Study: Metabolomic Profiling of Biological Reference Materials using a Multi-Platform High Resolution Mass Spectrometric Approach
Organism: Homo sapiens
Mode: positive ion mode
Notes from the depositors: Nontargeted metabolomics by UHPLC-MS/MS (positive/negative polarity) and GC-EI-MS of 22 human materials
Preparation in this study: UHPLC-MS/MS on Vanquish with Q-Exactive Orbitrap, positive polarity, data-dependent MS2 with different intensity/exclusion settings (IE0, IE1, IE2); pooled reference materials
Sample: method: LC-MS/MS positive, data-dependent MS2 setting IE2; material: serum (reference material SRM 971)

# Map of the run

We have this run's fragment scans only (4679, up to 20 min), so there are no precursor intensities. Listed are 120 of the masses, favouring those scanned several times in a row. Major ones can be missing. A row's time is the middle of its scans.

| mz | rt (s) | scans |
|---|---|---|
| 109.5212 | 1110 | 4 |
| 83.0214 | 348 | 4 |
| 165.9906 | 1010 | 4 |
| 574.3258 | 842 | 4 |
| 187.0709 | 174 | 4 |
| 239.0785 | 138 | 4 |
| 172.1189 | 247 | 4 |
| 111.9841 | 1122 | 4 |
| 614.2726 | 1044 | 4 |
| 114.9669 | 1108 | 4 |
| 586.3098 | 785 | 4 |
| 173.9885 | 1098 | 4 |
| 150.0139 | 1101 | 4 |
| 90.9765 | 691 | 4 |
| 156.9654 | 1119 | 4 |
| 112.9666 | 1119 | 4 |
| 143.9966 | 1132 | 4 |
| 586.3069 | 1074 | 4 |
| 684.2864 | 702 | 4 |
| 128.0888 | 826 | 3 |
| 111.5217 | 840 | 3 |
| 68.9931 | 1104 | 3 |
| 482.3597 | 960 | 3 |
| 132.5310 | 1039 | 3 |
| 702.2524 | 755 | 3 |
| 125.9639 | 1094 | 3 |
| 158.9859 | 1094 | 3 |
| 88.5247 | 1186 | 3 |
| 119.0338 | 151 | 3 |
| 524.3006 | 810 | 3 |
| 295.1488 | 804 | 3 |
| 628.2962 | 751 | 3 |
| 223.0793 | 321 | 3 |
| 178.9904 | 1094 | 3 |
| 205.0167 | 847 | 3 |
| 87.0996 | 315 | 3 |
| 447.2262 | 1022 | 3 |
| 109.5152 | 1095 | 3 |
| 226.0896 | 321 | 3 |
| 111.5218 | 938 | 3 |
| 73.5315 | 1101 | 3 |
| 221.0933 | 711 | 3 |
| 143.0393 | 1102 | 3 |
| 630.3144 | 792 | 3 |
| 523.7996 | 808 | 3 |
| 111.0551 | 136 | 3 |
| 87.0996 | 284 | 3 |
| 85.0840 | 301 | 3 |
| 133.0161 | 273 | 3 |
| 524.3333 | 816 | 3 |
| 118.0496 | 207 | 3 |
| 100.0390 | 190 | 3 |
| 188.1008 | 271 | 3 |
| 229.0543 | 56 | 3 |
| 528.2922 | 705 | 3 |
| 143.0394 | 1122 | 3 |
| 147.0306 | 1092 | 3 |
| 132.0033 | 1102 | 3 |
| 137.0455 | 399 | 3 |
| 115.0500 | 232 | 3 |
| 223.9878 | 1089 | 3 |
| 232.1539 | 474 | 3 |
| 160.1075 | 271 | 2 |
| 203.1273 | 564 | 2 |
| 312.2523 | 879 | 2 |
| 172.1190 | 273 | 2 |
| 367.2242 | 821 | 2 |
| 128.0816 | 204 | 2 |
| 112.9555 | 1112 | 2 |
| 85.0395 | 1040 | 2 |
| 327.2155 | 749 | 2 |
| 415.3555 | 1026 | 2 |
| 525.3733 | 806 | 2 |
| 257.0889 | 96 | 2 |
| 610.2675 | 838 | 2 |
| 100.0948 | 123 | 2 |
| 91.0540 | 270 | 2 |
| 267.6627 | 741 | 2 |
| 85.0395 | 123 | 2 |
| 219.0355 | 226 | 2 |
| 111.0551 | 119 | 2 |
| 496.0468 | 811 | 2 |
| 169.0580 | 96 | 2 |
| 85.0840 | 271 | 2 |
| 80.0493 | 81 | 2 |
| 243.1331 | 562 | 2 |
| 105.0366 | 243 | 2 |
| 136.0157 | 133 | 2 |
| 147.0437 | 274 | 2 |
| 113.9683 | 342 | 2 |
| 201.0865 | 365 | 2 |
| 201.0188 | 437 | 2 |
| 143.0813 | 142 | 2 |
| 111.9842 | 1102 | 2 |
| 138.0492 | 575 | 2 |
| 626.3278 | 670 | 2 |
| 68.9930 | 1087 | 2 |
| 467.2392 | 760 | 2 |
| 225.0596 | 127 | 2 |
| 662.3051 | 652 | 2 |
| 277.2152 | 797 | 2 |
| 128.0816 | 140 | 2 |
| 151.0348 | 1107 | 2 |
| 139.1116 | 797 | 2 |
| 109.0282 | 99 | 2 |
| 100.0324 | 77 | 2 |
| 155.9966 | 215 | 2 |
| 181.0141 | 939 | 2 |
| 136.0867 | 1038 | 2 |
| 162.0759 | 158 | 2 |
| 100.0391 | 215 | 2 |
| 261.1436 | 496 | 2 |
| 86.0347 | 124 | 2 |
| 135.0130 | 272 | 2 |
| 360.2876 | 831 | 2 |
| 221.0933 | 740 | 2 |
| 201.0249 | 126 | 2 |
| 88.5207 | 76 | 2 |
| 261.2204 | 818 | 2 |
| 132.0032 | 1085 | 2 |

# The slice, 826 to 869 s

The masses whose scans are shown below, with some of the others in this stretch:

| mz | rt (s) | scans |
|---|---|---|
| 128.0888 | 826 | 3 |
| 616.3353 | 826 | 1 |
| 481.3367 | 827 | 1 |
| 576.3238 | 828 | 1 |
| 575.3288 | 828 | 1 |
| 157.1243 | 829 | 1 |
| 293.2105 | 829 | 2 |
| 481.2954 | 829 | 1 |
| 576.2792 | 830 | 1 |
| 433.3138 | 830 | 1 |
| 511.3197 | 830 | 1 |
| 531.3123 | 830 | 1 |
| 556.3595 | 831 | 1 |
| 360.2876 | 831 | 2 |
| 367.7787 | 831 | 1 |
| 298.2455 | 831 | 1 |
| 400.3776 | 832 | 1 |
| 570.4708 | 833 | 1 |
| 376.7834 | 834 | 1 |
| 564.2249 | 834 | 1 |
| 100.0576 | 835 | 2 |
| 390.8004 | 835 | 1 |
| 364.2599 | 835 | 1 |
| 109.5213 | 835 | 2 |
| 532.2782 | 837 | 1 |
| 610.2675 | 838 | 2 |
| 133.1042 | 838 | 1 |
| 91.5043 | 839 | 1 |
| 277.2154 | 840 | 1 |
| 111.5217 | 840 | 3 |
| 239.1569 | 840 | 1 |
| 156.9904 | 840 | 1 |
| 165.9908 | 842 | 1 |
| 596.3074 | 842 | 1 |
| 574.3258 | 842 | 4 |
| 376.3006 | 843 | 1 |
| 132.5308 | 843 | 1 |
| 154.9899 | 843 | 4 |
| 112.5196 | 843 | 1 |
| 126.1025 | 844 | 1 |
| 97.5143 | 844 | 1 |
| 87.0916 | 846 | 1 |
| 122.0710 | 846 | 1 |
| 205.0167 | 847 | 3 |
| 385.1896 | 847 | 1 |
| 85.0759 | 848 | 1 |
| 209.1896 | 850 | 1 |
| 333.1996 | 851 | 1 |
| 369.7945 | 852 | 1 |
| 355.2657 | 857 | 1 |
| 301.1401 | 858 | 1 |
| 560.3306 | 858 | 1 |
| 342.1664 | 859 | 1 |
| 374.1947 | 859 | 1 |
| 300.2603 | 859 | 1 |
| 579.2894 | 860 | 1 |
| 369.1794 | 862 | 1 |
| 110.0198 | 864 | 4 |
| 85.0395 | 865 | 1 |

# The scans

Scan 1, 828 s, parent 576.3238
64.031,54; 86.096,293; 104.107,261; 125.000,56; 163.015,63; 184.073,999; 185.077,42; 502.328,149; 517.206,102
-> Fragments with one fitting formula: 104.107 C5H14NO+, 86.096 C5H12N+. Possible markers: 104.107 (choline). No confident formula. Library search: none.

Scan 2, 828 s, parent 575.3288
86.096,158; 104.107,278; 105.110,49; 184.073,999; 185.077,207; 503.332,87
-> Ion formula probably C26H54ClNO8P+. The selected precursor is its M+1 isotope peak.

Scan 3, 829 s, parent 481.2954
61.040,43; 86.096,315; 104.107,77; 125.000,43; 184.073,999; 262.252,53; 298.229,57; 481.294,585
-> Fragments with one fitting formula: 104.107 C5H14NO+, 86.096 C5H12N+. No confident formula. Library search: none.

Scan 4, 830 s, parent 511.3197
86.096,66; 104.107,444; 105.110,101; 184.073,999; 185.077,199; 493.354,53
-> Ion formula probably C24H49NO8P+. The selected precursor is its M+1 isotope peak.

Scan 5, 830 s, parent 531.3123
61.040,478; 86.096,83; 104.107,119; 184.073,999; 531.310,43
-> Fragments with one fitting formula: 104.107 C5H14NO+, 86.096 C5H12N+. No confident formula. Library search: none.

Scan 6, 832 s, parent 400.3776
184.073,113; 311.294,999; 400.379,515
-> Ion C24H50NO3+, likely [M]+ of C24H50NO3; structure open.
Ranked candidates for C24H50NO3 [M]+:
- 2-hydroxyethyl-dimethyl-(2-octadecanoyloxyethyl)azanium, CCCCCCCCCCCCCCCCCC(=O)OCC[N+](C)(C)CCO (0.49)
- something else (0.51)

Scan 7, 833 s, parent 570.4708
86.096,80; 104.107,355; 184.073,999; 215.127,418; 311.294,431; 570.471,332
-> Fragments with one fitting formula: 104.107 C5H14NO+, 86.096 C5H12N+. Possible markers: 104.107 (choline). No confident formula. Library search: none.

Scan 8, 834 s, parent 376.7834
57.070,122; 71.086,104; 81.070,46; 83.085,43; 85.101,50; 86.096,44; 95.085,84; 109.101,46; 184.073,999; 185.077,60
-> Fragments with one fitting formula: 95.085 C7H11+, 71.086 C5H11+, 57.070 C4H9+. No confident formula. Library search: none.

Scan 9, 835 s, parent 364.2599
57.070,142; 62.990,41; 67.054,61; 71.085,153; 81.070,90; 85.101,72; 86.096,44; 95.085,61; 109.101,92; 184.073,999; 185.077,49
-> Fragments with one fitting formula: 109.101 C8H13+, 85.101 C6H13+, 81.070 C6H9+, 71.085 C5H11+, 57.070 C4H9+. Formula candidates: C18H39NO4P+, score 0.28. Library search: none.

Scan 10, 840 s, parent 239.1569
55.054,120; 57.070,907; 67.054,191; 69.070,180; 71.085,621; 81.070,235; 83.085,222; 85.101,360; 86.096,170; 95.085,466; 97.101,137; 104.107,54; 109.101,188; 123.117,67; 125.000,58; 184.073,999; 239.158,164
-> Fragments with one fitting formula: 95.085 C7H11+, 85.101 C6H13+, 81.070 C6H9+, 71.085 C5H11+, 57.070 C4H9+. No confident formula. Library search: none.

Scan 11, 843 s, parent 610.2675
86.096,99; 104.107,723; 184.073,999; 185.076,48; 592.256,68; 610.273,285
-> Fragments with one fitting formula: 104.107 C5H14NO+, 86.096 C5H12N+. Possible markers: 104.107 (choline). No confident formula. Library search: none.

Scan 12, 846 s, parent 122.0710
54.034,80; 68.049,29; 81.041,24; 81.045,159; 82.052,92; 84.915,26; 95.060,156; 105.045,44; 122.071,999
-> Ion formula C6H8N3+; adduct and structure open.

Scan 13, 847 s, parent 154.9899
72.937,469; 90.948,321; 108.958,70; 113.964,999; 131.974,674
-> Likely inorganic or metal-containing ion.

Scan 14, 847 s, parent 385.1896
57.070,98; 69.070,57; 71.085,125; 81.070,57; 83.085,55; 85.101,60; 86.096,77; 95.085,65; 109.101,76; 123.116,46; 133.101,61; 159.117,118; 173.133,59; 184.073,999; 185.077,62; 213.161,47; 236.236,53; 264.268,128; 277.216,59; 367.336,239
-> Fragments with one fitting formula: 159.117 C12H15+, 109.101 C8H13+, 86.096 C5H12N+, 71.085 C5H11+, 57.070 C4H9+. Formula candidates: C17H29N4O4S+, score 0.08. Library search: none.

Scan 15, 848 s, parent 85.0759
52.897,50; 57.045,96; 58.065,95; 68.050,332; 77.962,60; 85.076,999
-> Ion formula C4H9N2+; adduct and structure open.

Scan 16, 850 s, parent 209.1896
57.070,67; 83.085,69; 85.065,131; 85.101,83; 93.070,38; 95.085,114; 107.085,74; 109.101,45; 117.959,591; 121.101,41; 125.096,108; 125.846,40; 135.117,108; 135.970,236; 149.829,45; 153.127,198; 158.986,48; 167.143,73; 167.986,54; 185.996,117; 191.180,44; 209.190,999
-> Mass differences fit C3H6 to 167.143, C4H8 to 153.127. Peaks explained: 153.127 C10H17O+, 135.117 C10H15+, 125.096 C8H13O+, 95.085 C7H11+, 85.101 C6H13+, 85.065 C5H9O+. Ion formula probably C14H25O+.
Ranked candidates for C14H26O2 [M+H-H2O]+:
- 2,4,7,9-Tetramethyl-5-decyne-4,7-diol, CC(C)CC(C)(O)C#CC(C)(O)CC(C)C (0.25)
- something else (0.75)

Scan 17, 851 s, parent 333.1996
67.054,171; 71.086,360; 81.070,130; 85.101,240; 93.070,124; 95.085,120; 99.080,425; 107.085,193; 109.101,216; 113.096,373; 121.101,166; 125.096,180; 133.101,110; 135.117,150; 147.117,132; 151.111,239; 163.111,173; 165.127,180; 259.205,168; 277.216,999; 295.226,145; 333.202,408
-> Fragments with one fitting formula: 151.111 C10H15O+, 113.096 C7H13O+, 99.080 C6H11O+, 85.101 C6H13+, 71.086 C5H11+. No confident formula. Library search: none.

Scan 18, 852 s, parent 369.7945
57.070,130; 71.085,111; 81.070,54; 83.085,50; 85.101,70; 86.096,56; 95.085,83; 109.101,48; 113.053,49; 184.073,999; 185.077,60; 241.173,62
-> Fragments with one fitting formula: 95.085 C7H11+, 86.096 C5H12N+, 85.101 C6H13+, 71.085 C5H11+, 57.070 C4H9+. No confident formula. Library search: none.

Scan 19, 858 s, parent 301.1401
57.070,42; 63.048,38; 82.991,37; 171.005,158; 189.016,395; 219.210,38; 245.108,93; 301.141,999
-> [M+Na]+ of C16H22O4; best candidate, uncertain: MEHP, CCCCC(CC)COC(=O)c1ccccc1C(=O)O.
Ranked candidates for C16H22O4 [M+Na]+:
- MEHP, CCCCC(CC)COC(=O)c1ccccc1C(=O)O (0.59)
- Octyl hydrogen phthalate, CCCCCCCCOC(=O)c1ccccc1C(=O)O (0.03)
- Dibutyl phthalate, CCCCOC(=O)c1ccccc1C(=O)OCCCC (0.03)
- something else (0.35)

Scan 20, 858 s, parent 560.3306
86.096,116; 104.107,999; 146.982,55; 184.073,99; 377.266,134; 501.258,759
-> Mass differences fit C3H9N to 501.258. Likely the lipid LPC 18:1;O (C26H52NO8P, [M+Na]+).

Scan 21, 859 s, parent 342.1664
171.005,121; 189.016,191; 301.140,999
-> Ion formula probably C18H25NNaO4+. Another ion of the same compound would help confirm this.

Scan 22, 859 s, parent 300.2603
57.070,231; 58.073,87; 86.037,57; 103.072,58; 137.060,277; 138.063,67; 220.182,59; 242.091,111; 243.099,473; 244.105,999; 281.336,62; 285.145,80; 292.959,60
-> Fragments with one fitting formula: 57.070 C4H9+. No confident formula. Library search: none.

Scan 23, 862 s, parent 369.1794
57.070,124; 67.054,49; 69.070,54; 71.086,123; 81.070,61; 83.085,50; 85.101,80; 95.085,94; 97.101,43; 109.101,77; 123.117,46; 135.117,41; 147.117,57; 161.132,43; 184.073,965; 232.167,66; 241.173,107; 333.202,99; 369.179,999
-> Mass differences fit HCl to 333.202. Fragments with one fitting formula: 109.101 C8H13+, 95.085 C7H11+, 85.101 C6H13+, 71.086 C5H11+, 57.070 C4H9+. Formula candidates: C21H25N2O4+, score 0.15. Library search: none.

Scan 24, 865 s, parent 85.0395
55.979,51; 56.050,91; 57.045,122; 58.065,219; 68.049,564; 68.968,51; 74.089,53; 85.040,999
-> Mass differences fit CO to 57.045. Ion C3H5N2O+, likely [M+H]+ of C3H4N2O; structure open.

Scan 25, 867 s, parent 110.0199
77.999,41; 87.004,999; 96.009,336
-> Likely inorganic or metal-containing ion.

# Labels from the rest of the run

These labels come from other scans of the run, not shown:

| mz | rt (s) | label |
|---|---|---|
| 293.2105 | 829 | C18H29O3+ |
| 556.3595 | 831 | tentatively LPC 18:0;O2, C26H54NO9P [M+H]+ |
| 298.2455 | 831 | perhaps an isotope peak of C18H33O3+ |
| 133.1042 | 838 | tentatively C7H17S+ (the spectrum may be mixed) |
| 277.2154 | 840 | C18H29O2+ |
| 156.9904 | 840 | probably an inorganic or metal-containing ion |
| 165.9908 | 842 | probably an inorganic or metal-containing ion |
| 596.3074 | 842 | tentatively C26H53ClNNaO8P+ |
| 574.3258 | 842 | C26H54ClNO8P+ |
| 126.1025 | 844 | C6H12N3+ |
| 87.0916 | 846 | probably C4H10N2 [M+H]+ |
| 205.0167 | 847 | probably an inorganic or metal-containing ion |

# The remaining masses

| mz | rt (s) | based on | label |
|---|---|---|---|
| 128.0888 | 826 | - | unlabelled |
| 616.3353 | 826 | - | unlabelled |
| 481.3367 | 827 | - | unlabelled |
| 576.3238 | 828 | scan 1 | unlabelled |
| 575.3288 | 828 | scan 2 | perhaps an isotope peak of C26H54ClNO8P+ |
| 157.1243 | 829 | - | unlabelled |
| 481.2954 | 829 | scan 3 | unlabelled |
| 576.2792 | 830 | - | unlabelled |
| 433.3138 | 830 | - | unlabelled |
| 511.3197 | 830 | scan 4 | perhaps an isotope peak of C24H49NO8P+ |
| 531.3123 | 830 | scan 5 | unlabelled |
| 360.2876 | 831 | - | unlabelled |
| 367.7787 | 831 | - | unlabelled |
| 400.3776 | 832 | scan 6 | probably C24H50NO3 [M]+ |
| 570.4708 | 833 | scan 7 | unlabelled |
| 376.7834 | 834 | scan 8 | unlabelled |
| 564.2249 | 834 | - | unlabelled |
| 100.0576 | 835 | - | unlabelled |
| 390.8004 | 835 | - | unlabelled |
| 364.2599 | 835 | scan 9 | unlabelled |
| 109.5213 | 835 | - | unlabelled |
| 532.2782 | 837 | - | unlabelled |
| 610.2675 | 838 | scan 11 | unlabelled |
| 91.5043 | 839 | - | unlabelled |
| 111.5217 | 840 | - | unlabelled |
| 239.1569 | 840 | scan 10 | unlabelled |
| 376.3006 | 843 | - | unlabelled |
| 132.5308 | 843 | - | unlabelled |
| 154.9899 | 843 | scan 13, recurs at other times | probably an inorganic or metal-containing ion (perhaps background, or a peak's tail) |
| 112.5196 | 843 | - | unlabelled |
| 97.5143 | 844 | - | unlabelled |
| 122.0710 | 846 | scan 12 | C6H8N3+ |
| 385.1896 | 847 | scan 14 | unlabelled |
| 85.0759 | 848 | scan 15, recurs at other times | C4H9N2+ (perhaps background, or a peak's tail) |
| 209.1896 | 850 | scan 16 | tentatively C14H25O+ |
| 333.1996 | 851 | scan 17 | unlabelled |
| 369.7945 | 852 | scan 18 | unlabelled |
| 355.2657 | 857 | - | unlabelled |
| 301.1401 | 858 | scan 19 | tentatively MEHP, C16H22O4 [M+Na]+, usually a lab contaminant |
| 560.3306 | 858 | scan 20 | likely LPC 18:1;O, C26H52NO8P [M+Na]+ |
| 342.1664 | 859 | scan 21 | tentatively C18H25NNaO4+ |
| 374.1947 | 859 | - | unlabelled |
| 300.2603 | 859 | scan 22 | unlabelled |
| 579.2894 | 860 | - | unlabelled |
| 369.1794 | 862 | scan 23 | unlabelled |
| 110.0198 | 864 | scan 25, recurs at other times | probably an inorganic or metal-containing ion (perhaps background, or a peak's tail) |
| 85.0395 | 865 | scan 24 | probably C3H4N2O [M+H]+ |